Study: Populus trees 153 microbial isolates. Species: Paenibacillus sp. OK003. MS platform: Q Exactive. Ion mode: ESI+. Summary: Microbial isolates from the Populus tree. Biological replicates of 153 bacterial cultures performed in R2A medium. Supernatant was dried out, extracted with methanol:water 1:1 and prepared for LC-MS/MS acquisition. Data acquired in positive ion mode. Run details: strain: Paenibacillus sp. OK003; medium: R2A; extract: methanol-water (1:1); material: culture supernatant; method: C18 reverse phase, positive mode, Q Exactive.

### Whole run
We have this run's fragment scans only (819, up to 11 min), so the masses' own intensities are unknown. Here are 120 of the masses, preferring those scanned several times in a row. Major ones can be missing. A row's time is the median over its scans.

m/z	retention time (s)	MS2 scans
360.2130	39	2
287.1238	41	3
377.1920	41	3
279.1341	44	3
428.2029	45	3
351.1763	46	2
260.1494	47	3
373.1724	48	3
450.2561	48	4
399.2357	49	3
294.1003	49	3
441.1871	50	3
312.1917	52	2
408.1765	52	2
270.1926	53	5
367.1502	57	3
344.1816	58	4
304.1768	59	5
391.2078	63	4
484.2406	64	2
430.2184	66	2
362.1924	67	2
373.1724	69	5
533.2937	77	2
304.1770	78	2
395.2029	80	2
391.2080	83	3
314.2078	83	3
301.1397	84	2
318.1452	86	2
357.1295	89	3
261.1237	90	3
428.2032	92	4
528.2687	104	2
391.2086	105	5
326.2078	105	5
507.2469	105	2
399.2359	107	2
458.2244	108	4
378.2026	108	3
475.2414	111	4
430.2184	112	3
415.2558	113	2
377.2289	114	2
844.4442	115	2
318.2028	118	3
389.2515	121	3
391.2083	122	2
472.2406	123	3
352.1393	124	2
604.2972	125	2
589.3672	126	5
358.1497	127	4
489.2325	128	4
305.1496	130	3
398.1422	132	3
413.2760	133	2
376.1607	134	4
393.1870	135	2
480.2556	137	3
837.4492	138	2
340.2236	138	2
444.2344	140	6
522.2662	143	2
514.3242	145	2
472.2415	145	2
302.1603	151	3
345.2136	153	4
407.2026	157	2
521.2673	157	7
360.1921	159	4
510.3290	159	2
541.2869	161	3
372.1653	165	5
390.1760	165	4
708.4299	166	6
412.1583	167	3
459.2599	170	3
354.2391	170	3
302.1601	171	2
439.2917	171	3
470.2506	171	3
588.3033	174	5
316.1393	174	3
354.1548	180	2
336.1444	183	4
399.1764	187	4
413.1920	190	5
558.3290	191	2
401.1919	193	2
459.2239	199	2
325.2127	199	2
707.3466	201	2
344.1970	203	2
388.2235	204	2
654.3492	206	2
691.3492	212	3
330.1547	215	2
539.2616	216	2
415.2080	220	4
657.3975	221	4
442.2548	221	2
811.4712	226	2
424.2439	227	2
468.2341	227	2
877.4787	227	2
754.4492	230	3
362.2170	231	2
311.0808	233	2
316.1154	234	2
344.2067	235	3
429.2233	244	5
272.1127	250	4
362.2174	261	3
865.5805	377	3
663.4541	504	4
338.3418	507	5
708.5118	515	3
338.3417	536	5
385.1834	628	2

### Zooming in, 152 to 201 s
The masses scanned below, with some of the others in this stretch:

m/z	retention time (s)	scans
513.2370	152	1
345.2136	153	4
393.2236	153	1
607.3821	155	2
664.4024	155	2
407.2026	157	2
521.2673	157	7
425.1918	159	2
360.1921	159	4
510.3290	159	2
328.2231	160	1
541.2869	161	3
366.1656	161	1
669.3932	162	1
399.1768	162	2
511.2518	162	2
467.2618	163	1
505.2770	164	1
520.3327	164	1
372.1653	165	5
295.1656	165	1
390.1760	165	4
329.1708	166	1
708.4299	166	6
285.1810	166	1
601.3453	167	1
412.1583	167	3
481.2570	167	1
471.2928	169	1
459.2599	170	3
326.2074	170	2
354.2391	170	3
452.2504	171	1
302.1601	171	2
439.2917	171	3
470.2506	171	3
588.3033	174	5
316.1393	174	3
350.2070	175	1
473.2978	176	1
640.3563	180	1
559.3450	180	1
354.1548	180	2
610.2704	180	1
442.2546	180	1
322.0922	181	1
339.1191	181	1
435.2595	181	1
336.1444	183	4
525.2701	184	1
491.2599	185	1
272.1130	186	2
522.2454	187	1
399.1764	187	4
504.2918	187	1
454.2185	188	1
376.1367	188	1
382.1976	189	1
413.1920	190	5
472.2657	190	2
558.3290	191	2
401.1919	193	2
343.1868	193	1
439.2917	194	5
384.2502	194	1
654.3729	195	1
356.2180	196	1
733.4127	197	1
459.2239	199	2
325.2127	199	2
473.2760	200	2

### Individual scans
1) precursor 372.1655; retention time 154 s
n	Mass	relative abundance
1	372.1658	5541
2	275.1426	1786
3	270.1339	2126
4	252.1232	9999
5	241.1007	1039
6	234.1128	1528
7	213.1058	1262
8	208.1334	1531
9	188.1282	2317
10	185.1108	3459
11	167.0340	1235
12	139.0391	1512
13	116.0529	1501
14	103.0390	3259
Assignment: Ion C17H26NO8+, likely [M+H]+ of C17H25NO8; structure open. A better scan would help confirm this.
Peak assignments:
m/z 103.0390 C4H7O3+
m/z 139.0391 C7H7O3+
m/z 167.0340 C8H7O4+
m/z 188.1282 C9H18NO3+
m/z 208.1334 C12H18NO2+
m/z 234.1128 C13H16NO3+
m/z 252.1232 C13H18NO4+
m/z 270.1339 C13H20NO5+
m/z 372.1658 precursor

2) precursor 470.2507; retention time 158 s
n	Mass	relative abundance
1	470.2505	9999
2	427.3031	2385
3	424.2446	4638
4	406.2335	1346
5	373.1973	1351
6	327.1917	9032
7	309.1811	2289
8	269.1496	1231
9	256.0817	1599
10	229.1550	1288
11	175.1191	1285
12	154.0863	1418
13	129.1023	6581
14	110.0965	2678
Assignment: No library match. Formula candidates: C22H36N3O8+, score 0.38. Precursor loses CH2O2 to 424.2446. Fragments with one fitting formula: 154.0863 C8H12NO2+, 110.0965 C7H12N+.

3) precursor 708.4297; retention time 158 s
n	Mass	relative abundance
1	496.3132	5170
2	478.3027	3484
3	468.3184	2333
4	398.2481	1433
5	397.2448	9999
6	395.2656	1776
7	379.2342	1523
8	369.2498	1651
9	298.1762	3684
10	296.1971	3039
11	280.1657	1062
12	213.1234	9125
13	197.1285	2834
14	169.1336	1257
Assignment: [M+H]+ of C34H57N7O9; probably CC(C)C(NC(=O)C(NC(=O)C1CCCN1C(=O)C(N)C(C)O)C(C)C)C(=O)NC(C(=O)N1CCCC1C(=O)N1CCCC1C(=O)O)C(C)C or a near isomer. Class: Polypeptides.
Peak assignments:
m/z 169.1336 C9H17N2O+
m/z 197.1285 C10H17N2O2+
m/z 213.1234 C10H17N2O3+
m/z 280.1657 C14H22N3O3+
m/z 296.1971 C15H26N3O3+
m/z 298.1762 C14H24N3O4+
m/z 496.3132 C24H42N5O6+

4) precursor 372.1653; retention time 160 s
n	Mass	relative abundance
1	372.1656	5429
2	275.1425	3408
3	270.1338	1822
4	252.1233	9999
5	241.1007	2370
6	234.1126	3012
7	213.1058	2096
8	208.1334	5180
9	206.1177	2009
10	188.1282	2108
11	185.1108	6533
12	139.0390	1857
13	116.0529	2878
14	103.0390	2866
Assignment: Ion C17H26NO8+, likely [M+H]+ of C17H25NO8; structure open. A better scan would help confirm this.
Peak assignments:
m/z 103.0390 C4H7O3+
m/z 139.0390 C7H7O3+
m/z 188.1282 C9H18NO3+
m/z 206.1177 C12H16NO2+
m/z 208.1334 C12H18NO2+
m/z 234.1126 C13H16NO3+
m/z 252.1233 C13H18NO4+
m/z 270.1338 C13H20NO5+
m/z 372.1656 precursor

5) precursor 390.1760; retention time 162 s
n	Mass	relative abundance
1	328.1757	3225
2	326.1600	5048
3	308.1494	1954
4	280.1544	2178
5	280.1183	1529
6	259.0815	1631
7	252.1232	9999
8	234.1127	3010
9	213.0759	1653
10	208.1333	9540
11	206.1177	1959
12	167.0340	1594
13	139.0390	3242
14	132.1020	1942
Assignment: Ion formula C17H28NO9+; adduct and structure open. Class: Carboxylic acids and derivatives.
Peak assignments:
m/z 132.1020 C6H14NO2+
m/z 139.0390 C7H7O3+
m/z 167.0340 C8H7O4+
m/z 206.1177 C12H16NO2+
m/z 208.1333 C12H18NO2+
m/z 213.0759 C10H13O5+
m/z 252.1232 C13H18NO4+
m/z 259.0815 C11H15O7+
m/z 280.1183 C14H18NO5+
m/z 280.1544 C15H22NO4+
m/z 308.1494 C16H22NO5+
m/z 326.1600 C16H24NO6+
m/z 328.1757 C16H26NO6+

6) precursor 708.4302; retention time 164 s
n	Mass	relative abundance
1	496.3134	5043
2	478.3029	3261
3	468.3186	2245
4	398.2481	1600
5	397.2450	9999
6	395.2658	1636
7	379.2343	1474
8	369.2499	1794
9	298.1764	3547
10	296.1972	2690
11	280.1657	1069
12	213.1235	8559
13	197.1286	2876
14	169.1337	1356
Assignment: [M+H]+ of C34H57N7O9; probably CC(C)C(NC(=O)C(NC(=O)C1CCCN1C(=O)C(N)C(C)O)C(C)C)C(=O)NC(C(=O)N1CCCC1C(=O)N1CCCC1C(=O)O)C(C)C or a near isomer. Class: Polypeptides.
Peak assignments:
m/z 169.1337 C9H17N2O+
m/z 197.1286 C10H17N2O2+
m/z 213.1235 C10H17N2O3+
m/z 280.1657 C14H22N3O3+
m/z 296.1972 C15H26N3O3+
m/z 298.1764 C14H24N3O4+
m/z 496.3134 C24H42N5O6+

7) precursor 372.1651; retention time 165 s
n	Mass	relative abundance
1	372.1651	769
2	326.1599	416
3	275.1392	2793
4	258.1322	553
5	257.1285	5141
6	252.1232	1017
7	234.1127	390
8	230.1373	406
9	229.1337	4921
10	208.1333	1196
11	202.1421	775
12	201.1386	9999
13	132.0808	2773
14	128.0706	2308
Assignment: Ion formula C17H26NO8+; adduct and structure open. A better scan would help confirm this. Much of the strong signal is not assigned to this ion.

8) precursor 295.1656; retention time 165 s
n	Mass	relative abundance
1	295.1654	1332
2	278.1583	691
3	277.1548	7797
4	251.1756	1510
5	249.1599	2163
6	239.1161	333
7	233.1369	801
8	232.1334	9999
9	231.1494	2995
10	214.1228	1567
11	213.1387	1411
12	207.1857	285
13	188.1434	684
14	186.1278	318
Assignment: Ion formula C15H23N2O4+; adduct and structure open.
Peak assignments:
m/z 188.1434 C13H18N+
m/z 213.1387 C14H17N2+
m/z 214.1228 C14H16NO+
m/z 231.1494 C14H19N2O+
m/z 232.1334 C14H18NO2+
m/z 249.1599 C14H21N2O2+
m/z 251.1756 C14H23N2O2+
m/z 277.1548 C15H21N2O3+
m/z 295.1654 precursor

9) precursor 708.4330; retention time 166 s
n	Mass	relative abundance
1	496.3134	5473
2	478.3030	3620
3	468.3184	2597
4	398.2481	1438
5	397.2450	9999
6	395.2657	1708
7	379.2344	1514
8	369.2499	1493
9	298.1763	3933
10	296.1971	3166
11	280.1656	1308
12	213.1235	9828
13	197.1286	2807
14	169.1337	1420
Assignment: [M+H]+ of C34H57N7O9; probably CC(C)C(NC(=O)C(NC(=O)C1CCCN1C(=O)C(N)C(C)O)C(C)C)C(=O)NC(C(=O)N1CCCC1C(=O)N1CCCC1C(=O)O)C(C)C or a near isomer. Class: Polypeptides.
Peak assignments:
m/z 169.1337 C9H17N2O+
m/z 197.1286 C10H17N2O2+
m/z 213.1235 C10H17N2O3+
m/z 280.1656 C14H22N3O3+
m/z 296.1971 C15H26N3O3+
m/z 298.1763 C14H24N3O4+
m/z 496.3134 C24H42N5O6+

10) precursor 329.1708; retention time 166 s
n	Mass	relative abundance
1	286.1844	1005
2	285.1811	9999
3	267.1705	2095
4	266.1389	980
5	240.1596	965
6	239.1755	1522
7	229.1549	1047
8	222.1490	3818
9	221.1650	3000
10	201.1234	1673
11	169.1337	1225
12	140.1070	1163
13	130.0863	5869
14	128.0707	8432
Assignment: Ion C15H25N2O6+, likely [M+H]+ of C15H24N2O6; structure open.
Peak assignments:
m/z 128.0707 C6H10NO2+
m/z 130.0863 C6H12NO2+
m/z 140.1070 C8H14NO+
m/z 169.1337 C9H17N2O+
m/z 201.1234 C9H17N2O3+
m/z 221.1650 C13H21N2O+
m/z 222.1490 C13H20NO2+
m/z 229.1549 C11H21N2O3+
m/z 239.1755 C13H23N2O2+
m/z 240.1596 C13H22NO3+
m/z 266.1389 C14H20NO4+
m/z 267.1705 C14H23N2O3+
m/z 285.1811 C14H25N2O4+

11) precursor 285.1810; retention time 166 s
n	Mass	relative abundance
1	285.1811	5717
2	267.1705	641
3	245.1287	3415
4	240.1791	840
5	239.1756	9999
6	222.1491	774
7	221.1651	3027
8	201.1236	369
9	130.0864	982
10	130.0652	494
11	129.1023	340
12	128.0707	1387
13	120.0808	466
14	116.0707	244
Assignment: Ion C14H25N2O4+, likely [M+H]+ of C14H24N2O4; structure open. Class: Carboxylic acids and derivatives.
Peak assignments:
m/z 128.0707 C6H10NO2+
m/z 130.0652 C9H8N+
m/z 130.0864 C6H12NO2+
m/z 221.1651 C13H21N2O+
m/z 222.1491 C13H20NO2+
m/z 239.1756 C13H23N2O2+
m/z 267.1705 C14H23N2O3+
m/z 285.1811 precursor

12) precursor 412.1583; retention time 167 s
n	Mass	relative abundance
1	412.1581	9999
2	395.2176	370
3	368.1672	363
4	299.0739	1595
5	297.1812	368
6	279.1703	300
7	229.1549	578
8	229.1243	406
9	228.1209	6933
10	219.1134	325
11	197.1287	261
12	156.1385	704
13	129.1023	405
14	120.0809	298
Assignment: Ion formula probably C19H26NO9+. A better scan would help confirm this.

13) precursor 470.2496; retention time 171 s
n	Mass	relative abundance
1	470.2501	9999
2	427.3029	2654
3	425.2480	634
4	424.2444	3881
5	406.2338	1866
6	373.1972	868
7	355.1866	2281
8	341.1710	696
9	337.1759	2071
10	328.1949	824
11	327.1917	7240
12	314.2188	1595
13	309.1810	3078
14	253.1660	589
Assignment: Ion formula probably C22H36N3O8+.
Peak assignments:
m/z 309.1810 C16H25N2O4+
m/z 327.1917 C16H27N2O5+
m/z 337.1759 C17H25N2O5+
m/z 341.1710 C16H25N2O6+
m/z 355.1866 C17H27N2O6+
m/z 373.1972 C17H29N2O7+
m/z 406.2338 C21H32N3O5+
m/z 424.2444 C21H34N3O6+
m/z 470.2501 precursor

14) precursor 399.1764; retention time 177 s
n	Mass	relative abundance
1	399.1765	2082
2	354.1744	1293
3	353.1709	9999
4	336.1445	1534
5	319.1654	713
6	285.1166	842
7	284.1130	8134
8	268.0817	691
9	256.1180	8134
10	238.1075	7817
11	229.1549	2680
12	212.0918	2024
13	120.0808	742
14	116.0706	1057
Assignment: Ion C18H27N2O8+, likely [M+H]+ of C18H26N2O8; structure open. Class: Carboxylic acids and derivatives.
Peak assignments:
m/z 116.0706 C5H10NO2+
m/z 212.0918 C10H14NO4+
m/z 229.1549 C11H21N2O3+
m/z 238.1075 C12H16NO4+
m/z 256.1180 C12H18NO5+
m/z 268.0817 C12H14NO6+
m/z 284.1130 C13H18NO6+
m/z 319.1654 C17H23N2O4+
m/z 336.1445 C17H22NO6+
m/z 353.1709 C17H25N2O6+
m/z 399.1765 precursor

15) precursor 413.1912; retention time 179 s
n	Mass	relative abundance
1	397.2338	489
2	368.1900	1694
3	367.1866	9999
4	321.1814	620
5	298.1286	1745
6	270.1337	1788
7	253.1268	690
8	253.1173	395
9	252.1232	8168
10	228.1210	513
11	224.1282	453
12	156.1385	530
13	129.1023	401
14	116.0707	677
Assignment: Ion C19H29N2O8+, likely [M+H]+ of C19H28N2O8; structure open. Class: Carboxylic acids and derivatives.
Peak assignments:
m/z 116.0707 C5H10NO2+
m/z 156.1385 C9H18NO+
m/z 224.1282 C12H18NO3+
m/z 252.1232 C13H18NO4+
m/z 270.1337 C13H20NO5+
m/z 298.1286 C14H20NO6+
m/z 321.1814 C17H25N2O4+
m/z 367.1866 C18H27N2O6+

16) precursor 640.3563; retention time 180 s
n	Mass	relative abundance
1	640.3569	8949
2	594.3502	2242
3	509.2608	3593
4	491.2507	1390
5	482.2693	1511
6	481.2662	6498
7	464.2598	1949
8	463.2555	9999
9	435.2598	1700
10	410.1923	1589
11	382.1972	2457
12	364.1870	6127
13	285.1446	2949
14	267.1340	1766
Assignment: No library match. Formula: undetermined. Precursor loses CH2O2 to 594.3502.

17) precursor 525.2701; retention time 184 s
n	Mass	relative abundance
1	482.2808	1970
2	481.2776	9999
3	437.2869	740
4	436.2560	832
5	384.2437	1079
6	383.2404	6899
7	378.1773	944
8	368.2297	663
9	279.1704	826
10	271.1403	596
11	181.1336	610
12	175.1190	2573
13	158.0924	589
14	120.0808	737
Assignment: Ion formula probably C28H37N4O6+. A better scan would help confirm this.

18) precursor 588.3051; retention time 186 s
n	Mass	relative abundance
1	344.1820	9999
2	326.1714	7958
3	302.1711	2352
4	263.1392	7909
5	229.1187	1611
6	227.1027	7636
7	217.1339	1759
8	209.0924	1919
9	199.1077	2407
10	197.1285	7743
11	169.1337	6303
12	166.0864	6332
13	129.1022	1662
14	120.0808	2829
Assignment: Ion C29H42N5O8+, likely [M+H]+ of C29H41N5O8; structure open. Class: Polypeptides.
Peak assignments:
m/z 166.0864 C9H12NO2+
m/z 169.1337 C9H17N2O+
m/z 197.1285 C10H17N2O2+
m/z 199.1077 C9H15N2O3+
m/z 209.0924 C10H13N2O3+
m/z 217.1339 C13H17N2O+
m/z 227.1027 C10H15N2O4+
m/z 229.1187 C10H17N2O4+
m/z 263.1392 C14H19N2O3+
m/z 302.1711 C13H24N3O5+
m/z 326.1714 C15H24N3O5+
m/z 344.1820 C15H26N3O6+

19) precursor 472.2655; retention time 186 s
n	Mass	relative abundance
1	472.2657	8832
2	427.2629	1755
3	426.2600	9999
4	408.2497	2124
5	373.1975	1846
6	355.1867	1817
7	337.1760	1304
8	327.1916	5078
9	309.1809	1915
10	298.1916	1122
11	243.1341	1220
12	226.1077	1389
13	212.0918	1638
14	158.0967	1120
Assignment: Ion C22H38N3O8+, likely [M+H]+ of C22H37N3O8; structure open. Class: Carboxylic acids and derivatives.
Peak assignments:
m/z 158.0967 C11H12N+
m/z 212.0918 C10H14NO4+
m/z 226.1077 C11H16NO4+
m/z 243.1341 C11H19N2O4+
m/z 309.1809 C16H25N2O4+
m/z 327.1916 C16H27N2O5+
m/z 337.1760 C17H25N2O5+
m/z 355.1867 C17H27N2O6+
m/z 373.1975 C17H29N2O7+
m/z 408.2497 C21H34N3O5+
m/z 426.2600 C21H36N3O6+
m/z 472.2657 precursor

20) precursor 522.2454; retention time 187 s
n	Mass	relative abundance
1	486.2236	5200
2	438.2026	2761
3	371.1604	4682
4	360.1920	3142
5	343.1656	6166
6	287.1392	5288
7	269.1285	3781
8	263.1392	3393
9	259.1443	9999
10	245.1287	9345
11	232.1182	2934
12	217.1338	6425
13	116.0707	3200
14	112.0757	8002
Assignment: Ion C25H36N3O9+, likely [M+H]+ of C25H35N3O9; structure open.
Possible structures for C25H35N3O9 [M+H]+ (probability):
O=C(CN1CCCC1C(=O)NC(Cc1ccccc1)C(=O)N1CCCC1C(=O)O)C(O)C(O)C(O)CO (in silico) (0.16)
not listed (0.84)
Peak assignments:
m/z 112.0757 C6H10NO+
m/z 116.0707 C5H10NO2+
m/z 217.1338 C13H17N2O+
m/z 232.1182 C10H18NO5+
m/z 245.1287 C14H17N2O2+
m/z 259.1443 C15H19N2O2+
m/z 263.1392 C14H19N2O3+
m/z 269.1285 C16H17N2O2+
m/z 287.1392 C16H19N2O3+
m/z 343.1656 C19H23N2O4+
m/z 360.1920 C19H26N3O4+
m/z 371.1604 C20H23N2O5+
m/z 438.2026 C24H28N3O5+
m/z 486.2236 C25H32N3O7+

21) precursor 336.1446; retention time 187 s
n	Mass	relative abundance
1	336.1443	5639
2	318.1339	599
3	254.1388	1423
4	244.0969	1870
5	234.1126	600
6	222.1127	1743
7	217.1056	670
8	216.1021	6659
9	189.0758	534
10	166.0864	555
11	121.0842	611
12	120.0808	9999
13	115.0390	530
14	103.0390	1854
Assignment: Ion formula C17H22NO6+; adduct and structure open.
Peak assignments:
m/z 103.0390 C4H7O3+
m/z 115.0390 C5H7O3+
m/z 166.0864 C9H12NO2+
m/z 189.0758 C8H13O5+
m/z 216.1021 C13H14NO2+
m/z 222.1127 C12H16NO3+
m/z 234.1126 C13H16NO3+
m/z 244.0969 C14H14NO3+
m/z 254.1388 C13H20NO4+
m/z 318.1339 C17H20NO5+
m/z 336.1443 precursor

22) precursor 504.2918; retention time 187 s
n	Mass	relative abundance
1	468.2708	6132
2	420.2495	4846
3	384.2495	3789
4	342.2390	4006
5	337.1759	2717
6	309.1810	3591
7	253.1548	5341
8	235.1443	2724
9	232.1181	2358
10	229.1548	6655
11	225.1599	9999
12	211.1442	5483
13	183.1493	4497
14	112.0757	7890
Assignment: Ion C23H42N3O9+, likely [M+H]+ of C23H41N3O9; structure open.
Peak assignments:
m/z 112.0757 C6H10NO+
m/z 183.1493 C10H19N2O+
m/z 211.1442 C11H19N2O2+
m/z 225.1599 C12H21N2O2+
m/z 229.1548 C11H21N2O3+
m/z 232.1181 C10H18NO5+
m/z 235.1443 C13H19N2O2+
m/z 253.1548 C13H21N2O3+
m/z 309.1810 C16H25N2O4+
m/z 342.2390 C17H32N3O4+
m/z 384.2495 C19H34N3O5+
m/z 420.2495 C22H34N3O5+
m/z 468.2708 C23H38N3O7+

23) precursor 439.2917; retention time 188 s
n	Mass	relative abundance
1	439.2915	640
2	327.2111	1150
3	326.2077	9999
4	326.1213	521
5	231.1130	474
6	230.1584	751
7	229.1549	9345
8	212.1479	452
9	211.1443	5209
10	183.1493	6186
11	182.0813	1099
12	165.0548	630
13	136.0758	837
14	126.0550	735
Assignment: Ion C22H39N4O5+, likely [M+H]+ of C22H38N4O5; structure open. Class: Polypeptides.
Possible structures for C22H38N4O5 [M+H]+ (probability):
CC(C)CC(N)C(=O)N1CCCC1C(=O)N1CCCC1C(=O)NC(CC(C)C)C(=O)O (0.09)
CCC(C)C(N)C(=O)N1CCCC1C(=O)N1CCCC1C(=O)NC(CC(C)C)C(=O)O (in silico) (0.07)
CCC(C)C(NC(=O)C1CCCN1C(=O)C1CCCN1C(=O)C(N)CC(C)C)C(=O)O (in silico) (0.04)
CCC(C)C(N)C(=O)N1CCCC1C(=O)N1CCCC1C(=O)NC(C(=O)O)C(C)CC (in silico) (0.04)
not listed (0.76)
Peak assignments:
m/z 126.0550 C6H8NO2+
m/z 136.0758 C8H10NO+
m/z 165.0548 C9H9O3+
m/z 182.0813 C9H12NO3+
m/z 183.1493 C10H19N2O+
m/z 211.1443 C11H19N2O2+
m/z 229.1549 C11H21N2O3+
m/z 231.1130 C13H15N2O2+
m/z 326.2077 C16H28N3O4+
m/z 439.2915 precursor

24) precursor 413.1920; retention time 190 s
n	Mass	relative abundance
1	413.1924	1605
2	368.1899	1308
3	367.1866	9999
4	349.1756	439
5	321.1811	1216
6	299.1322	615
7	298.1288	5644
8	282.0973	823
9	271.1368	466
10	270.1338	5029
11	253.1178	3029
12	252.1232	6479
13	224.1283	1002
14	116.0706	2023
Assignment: Ion C19H29N2O8+, likely [M+H]+ of C19H28N2O8; structure open. Class: Carboxylic acids and derivatives.
Peak assignments:
m/z 116.0706 C5H10NO2+
m/z 224.1283 C12H18NO3+
m/z 252.1232 C13H18NO4+
m/z 253.1178 C12H17N2O4+
m/z 270.1338 C13H20NO5+
m/z 282.0973 C13H16NO6+
m/z 298.1288 C14H20NO6+
m/z 321.1811 C17H25N2O4+
m/z 349.1756 C18H25N2O5+
m/z 367.1866 C18H27N2O6+
m/z 413.1924 precursor

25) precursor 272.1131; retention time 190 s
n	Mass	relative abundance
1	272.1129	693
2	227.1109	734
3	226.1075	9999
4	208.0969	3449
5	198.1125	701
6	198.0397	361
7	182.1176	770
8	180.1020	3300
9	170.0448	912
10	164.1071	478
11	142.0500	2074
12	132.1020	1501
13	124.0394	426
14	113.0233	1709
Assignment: Ion C12H18NO6+, likely [M+H]+ of C12H17NO6; structure open. Class: Carboxylic acids and derivatives.
Peak assignments:
m/z 113.0233 C5H5O3+
m/z 124.0394 C6H6NO2+
m/z 132.1020 C6H14NO2+
m/z 142.0500 C6H8NO3+
m/z 164.1071 C10H14NO+
m/z 170.0448 C7H8NO4+
m/z 180.1020 C10H14NO2+
m/z 182.1176 C10H16NO2+
m/z 198.1125 C10H16NO3+
m/z 208.0969 C11H14NO3+
m/z 226.1075 C11H16NO4+
m/z 272.1129 precursor

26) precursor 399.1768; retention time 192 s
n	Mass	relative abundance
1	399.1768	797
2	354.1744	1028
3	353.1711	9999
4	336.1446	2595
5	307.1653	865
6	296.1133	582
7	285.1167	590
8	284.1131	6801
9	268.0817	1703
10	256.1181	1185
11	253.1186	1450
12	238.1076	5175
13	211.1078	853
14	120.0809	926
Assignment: Ion C18H27N2O8+, likely [M+H]+ of C18H26N2O8; structure open. Class: Carboxylic acids and derivatives.
Peak assignments:
m/z 211.1078 C10H15N2O3+
m/z 238.1076 C12H16NO4+
m/z 253.1186 C12H17N2O4+
m/z 256.1181 C12H18NO5+
m/z 268.0817 C12H14NO6+
m/z 284.1131 C13H18NO6+
m/z 296.1133 C14H18NO6+
m/z 307.1653 C16H23N2O4+
m/z 336.1446 C17H22NO6+
m/z 353.1711 C17H25N2O6+
m/z 399.1768 precursor

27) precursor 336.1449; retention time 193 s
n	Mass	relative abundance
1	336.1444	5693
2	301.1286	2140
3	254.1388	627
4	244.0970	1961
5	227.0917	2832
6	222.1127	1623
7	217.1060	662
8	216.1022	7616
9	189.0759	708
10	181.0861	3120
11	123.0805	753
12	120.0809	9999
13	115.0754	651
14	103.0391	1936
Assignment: Ion formula C17H22NO6+; adduct and structure open.
Peak assignments:
m/z 103.0391 C4H7O3+
m/z 115.0754 C6H11O2+
m/z 123.0805 C8H11O+
m/z 181.0861 C10H13O3+
m/z 189.0759 C8H13O5+
m/z 216.1022 C13H14NO2+
m/z 222.1127 C12H16NO3+
m/z 227.0917 C11H15O5+
m/z 244.0970 C14H14NO3+
m/z 254.1388 C13H20NO4+
m/z 336.1444 precursor

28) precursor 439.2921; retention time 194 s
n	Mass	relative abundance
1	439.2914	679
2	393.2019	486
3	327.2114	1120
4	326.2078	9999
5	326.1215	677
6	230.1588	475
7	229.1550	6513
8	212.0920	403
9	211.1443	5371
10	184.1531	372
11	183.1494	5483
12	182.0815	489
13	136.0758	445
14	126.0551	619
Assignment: Ion C22H39N4O5+, likely [M+H]+ of C22H38N4O5; structure open. Class: Polypeptides.
Possible structures for C22H38N4O5 [M+H]+ (probability):
CC(C)CC(N)C(=O)N1CCCC1C(=O)N1CCCC1C(=O)NC(CC(C)C)C(=O)O (0.09)
CCC(C)C(N)C(=O)N1CCCC1C(=O)N1CCCC1C(=O)NC(CC(C)C)C(=O)O (in silico) (0.07)
CCC(C)C(NC(=O)C1CCCN1C(=O)C1CCCN1C(=O)C(N)CC(C)C)C(=O)O (in silico) (0.04)
CCC(C)C(N)C(=O)N1CCCC1C(=O)N1CCCC1C(=O)NC(C(=O)O)C(C)CC (in silico) (0.04)
not listed (0.76)
Peak assignments:
m/z 126.0551 C6H8NO2+
m/z 136.0758 C8H10NO+
m/z 182.0815 C9H12NO3+
m/z 183.1494 C10H19N2O+
m/z 211.1443 C11H19N2O2+
m/z 212.0920 C10H14NO4+
m/z 229.1550 C11H21N2O3+
m/z 326.2078 C16H28N3O4+
m/z 439.2914 precursor

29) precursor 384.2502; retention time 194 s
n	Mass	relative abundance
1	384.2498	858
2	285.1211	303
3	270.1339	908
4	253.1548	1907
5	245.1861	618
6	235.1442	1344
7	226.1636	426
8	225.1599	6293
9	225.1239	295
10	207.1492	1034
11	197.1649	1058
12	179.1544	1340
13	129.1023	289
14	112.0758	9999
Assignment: Ion C19H34N3O5+, likely [M+H]+ of C19H33N3O5; structure open. Class: Carboxylic acids and derivatives.
Peak assignments:
m/z 112.0758 C6H10NO+
m/z 179.1544 C11H19N2+
m/z 197.1649 C11H21N2O+
m/z 207.1492 C12H19N2O+
m/z 225.1599 C12H21N2O2+
m/z 235.1442 C13H19N2O2+
m/z 245.1861 C12H25N2O3+
m/z 253.1548 C13H21N2O3+
m/z 270.1339 C13H20NO5+
m/z 384.2498 precursor

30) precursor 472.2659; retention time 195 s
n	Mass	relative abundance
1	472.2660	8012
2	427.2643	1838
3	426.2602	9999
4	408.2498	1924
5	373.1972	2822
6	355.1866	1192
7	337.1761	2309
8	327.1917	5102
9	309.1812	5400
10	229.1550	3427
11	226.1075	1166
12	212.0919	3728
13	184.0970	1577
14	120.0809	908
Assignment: Ion C22H38N3O8+, likely [M+H]+ of C22H37N3O8; structure open. Class: Carboxylic acids and derivatives.
Peak assignments:
m/z 184.0970 C9H14NO3+
m/z 212.0919 C10H14NO4+
m/z 226.1075 C11H16NO4+
m/z 229.1550 C11H21N2O3+
m/z 309.1812 C16H25N2O4+
m/z 327.1917 C16H27N2O5+
m/z 337.1761 C17H25N2O5+
m/z 355.1866 C17H27N2O6+
m/z 373.1972 C17H29N2O7+
m/z 408.2498 C21H34N3O5+
m/z 426.2602 C21H36N3O6+
m/z 472.2660 precursor

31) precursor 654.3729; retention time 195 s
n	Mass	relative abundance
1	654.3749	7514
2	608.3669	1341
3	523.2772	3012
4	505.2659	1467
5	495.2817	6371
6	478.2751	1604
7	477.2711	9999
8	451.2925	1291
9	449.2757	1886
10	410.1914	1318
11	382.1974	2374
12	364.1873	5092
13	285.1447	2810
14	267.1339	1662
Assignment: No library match. Formula candidates: C34H53N3NaO8+, score 0.69. Top candidate: [M+Na]+ of C34H53N3O8. If C34H53N3NaO8+: assigned ions: 608.3669 C33H51N3NaO6+, 523.2772 C28H40N2NaO6+, 495.2817 C27H40N2NaO5+, 477.2711 C27H38N2NaO4+, 451.2925 C26H40N2NaO3+, 382.1974 C18H28N3O6+, 285.1447 C13H21N2O5+, 267.1339 C13H19N2O4+. Precursor loses CH2O2 to 608.3669, C8H13NO5 to 451.2925.

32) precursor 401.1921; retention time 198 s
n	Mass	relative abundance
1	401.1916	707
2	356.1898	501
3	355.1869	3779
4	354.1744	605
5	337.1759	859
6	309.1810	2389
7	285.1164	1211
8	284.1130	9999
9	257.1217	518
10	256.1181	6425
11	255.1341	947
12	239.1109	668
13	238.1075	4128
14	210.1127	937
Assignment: Ion C18H29N2O8+, likely [M+H]+ of C18H28N2O8; structure open.
Peak assignments:
m/z 210.1127 C11H16NO3+
m/z 238.1075 C12H16NO4+
m/z 255.1341 C12H19N2O4+
m/z 256.1181 C12H18NO5+
m/z 284.1130 C13H18NO6+
m/z 309.1810 C16H25N2O4+
m/z 337.1759 C17H25N2O5+
m/z 355.1869 C17H27N2O6+
m/z 401.1916 precursor

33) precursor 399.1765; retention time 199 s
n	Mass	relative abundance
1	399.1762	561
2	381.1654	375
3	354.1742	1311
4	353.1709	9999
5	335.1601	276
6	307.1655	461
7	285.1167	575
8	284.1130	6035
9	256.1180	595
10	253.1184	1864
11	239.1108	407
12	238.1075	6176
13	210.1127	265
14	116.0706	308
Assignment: Ion C18H27N2O8+, likely [M+H]+ of C18H26N2O8; structure open. Class: Carboxylic acids and derivatives.
Peak assignments:
m/z 238.1075 C12H16NO4+
m/z 253.1184 C12H17N2O4+
m/z 256.1180 C12H18NO5+
m/z 284.1130 C13H18NO6+
m/z 307.1655 C16H23N2O4+
m/z 353.1709 C17H25N2O6+
m/z 399.1762 precursor

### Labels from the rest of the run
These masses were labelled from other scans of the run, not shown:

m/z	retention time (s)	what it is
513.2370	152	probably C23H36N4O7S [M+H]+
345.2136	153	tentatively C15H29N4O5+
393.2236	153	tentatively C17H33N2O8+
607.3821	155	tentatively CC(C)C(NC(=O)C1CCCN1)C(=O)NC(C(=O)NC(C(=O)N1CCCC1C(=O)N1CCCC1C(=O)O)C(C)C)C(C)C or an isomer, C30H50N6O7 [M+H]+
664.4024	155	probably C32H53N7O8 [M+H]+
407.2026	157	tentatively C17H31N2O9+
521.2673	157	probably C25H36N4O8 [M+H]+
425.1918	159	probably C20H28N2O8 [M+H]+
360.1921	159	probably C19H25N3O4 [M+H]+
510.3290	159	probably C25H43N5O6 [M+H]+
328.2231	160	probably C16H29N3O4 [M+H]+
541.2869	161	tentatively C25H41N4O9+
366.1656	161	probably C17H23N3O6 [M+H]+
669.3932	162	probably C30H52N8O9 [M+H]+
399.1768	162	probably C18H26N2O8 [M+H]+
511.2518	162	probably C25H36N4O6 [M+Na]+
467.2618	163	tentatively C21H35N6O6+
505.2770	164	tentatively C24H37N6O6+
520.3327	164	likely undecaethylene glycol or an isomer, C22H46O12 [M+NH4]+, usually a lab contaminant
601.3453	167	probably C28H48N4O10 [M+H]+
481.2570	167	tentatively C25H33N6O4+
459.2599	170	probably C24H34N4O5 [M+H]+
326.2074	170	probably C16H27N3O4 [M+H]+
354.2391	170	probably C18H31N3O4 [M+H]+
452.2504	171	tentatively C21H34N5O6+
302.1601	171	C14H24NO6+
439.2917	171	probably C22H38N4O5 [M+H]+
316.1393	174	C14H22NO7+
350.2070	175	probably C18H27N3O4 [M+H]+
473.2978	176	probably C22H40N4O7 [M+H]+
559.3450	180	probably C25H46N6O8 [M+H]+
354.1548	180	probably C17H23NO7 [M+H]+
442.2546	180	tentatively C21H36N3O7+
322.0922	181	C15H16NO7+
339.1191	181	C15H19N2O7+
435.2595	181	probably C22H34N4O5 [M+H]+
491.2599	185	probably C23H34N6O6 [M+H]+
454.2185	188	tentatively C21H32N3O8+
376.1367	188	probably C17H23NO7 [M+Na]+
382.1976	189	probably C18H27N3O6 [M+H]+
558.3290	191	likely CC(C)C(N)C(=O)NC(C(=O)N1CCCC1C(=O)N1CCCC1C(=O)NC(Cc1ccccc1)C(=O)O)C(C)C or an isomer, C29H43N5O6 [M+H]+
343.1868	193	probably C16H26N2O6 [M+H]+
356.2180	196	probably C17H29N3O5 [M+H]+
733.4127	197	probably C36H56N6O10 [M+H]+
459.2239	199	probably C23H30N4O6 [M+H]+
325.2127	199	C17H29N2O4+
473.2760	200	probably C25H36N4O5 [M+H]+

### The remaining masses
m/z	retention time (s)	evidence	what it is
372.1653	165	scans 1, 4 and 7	probably C17H25NO8 [M+H]+
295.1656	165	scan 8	C15H23N2O4+
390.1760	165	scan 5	C17H28NO9+
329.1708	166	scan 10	probably C15H24N2O6 [M+H]+
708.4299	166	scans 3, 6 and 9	likely CC(C)C(NC(=O)C(NC(=O)C1CCCN1C(=O)C(N)C(C)O)C(C)C)C(=O)NC(C(=O)N1CCCC1C(=O)N1CCCC1C(=O)O)C(C)C or an isomer, C34H57N7O9 [M+H]+
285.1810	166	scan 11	probably C14H24N2O4 [M+H]+
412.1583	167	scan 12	tentatively C19H26NO9+
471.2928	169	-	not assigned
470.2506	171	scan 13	tentatively C22H36N3O8+
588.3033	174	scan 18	probably C29H41N5O8 [M+H]+
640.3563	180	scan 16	not assigned
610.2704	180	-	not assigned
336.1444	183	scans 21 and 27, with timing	probably [M+H-H2O]+ of the molecule that gives 354.1548 (C17H23NO7)
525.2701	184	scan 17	tentatively C28H37N4O6+
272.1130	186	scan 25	probably C12H17NO6 [M+H]+
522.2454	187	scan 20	probably C25H35N3O9 [M+H]+
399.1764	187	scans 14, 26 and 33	probably C18H26N2O8 [M+H]+
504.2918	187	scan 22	probably C23H41N3O9 [M+H]+
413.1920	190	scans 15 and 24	probably C19H28N2O8 [M+H]+
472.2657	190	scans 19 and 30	probably C22H37N3O8 [M+H]+
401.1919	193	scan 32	probably C18H28N2O8 [M+H]+
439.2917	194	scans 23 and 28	probably C22H38N4O5 [M+H]+
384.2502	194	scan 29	probably C19H33N3O5 [M+H]+
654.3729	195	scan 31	not assigned

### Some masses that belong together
- At 180 s, 2 masses probably come from one molecule, C17H23NO7: 354.1548 [M+H]+ and 336.1444 [M+H-H2O]+.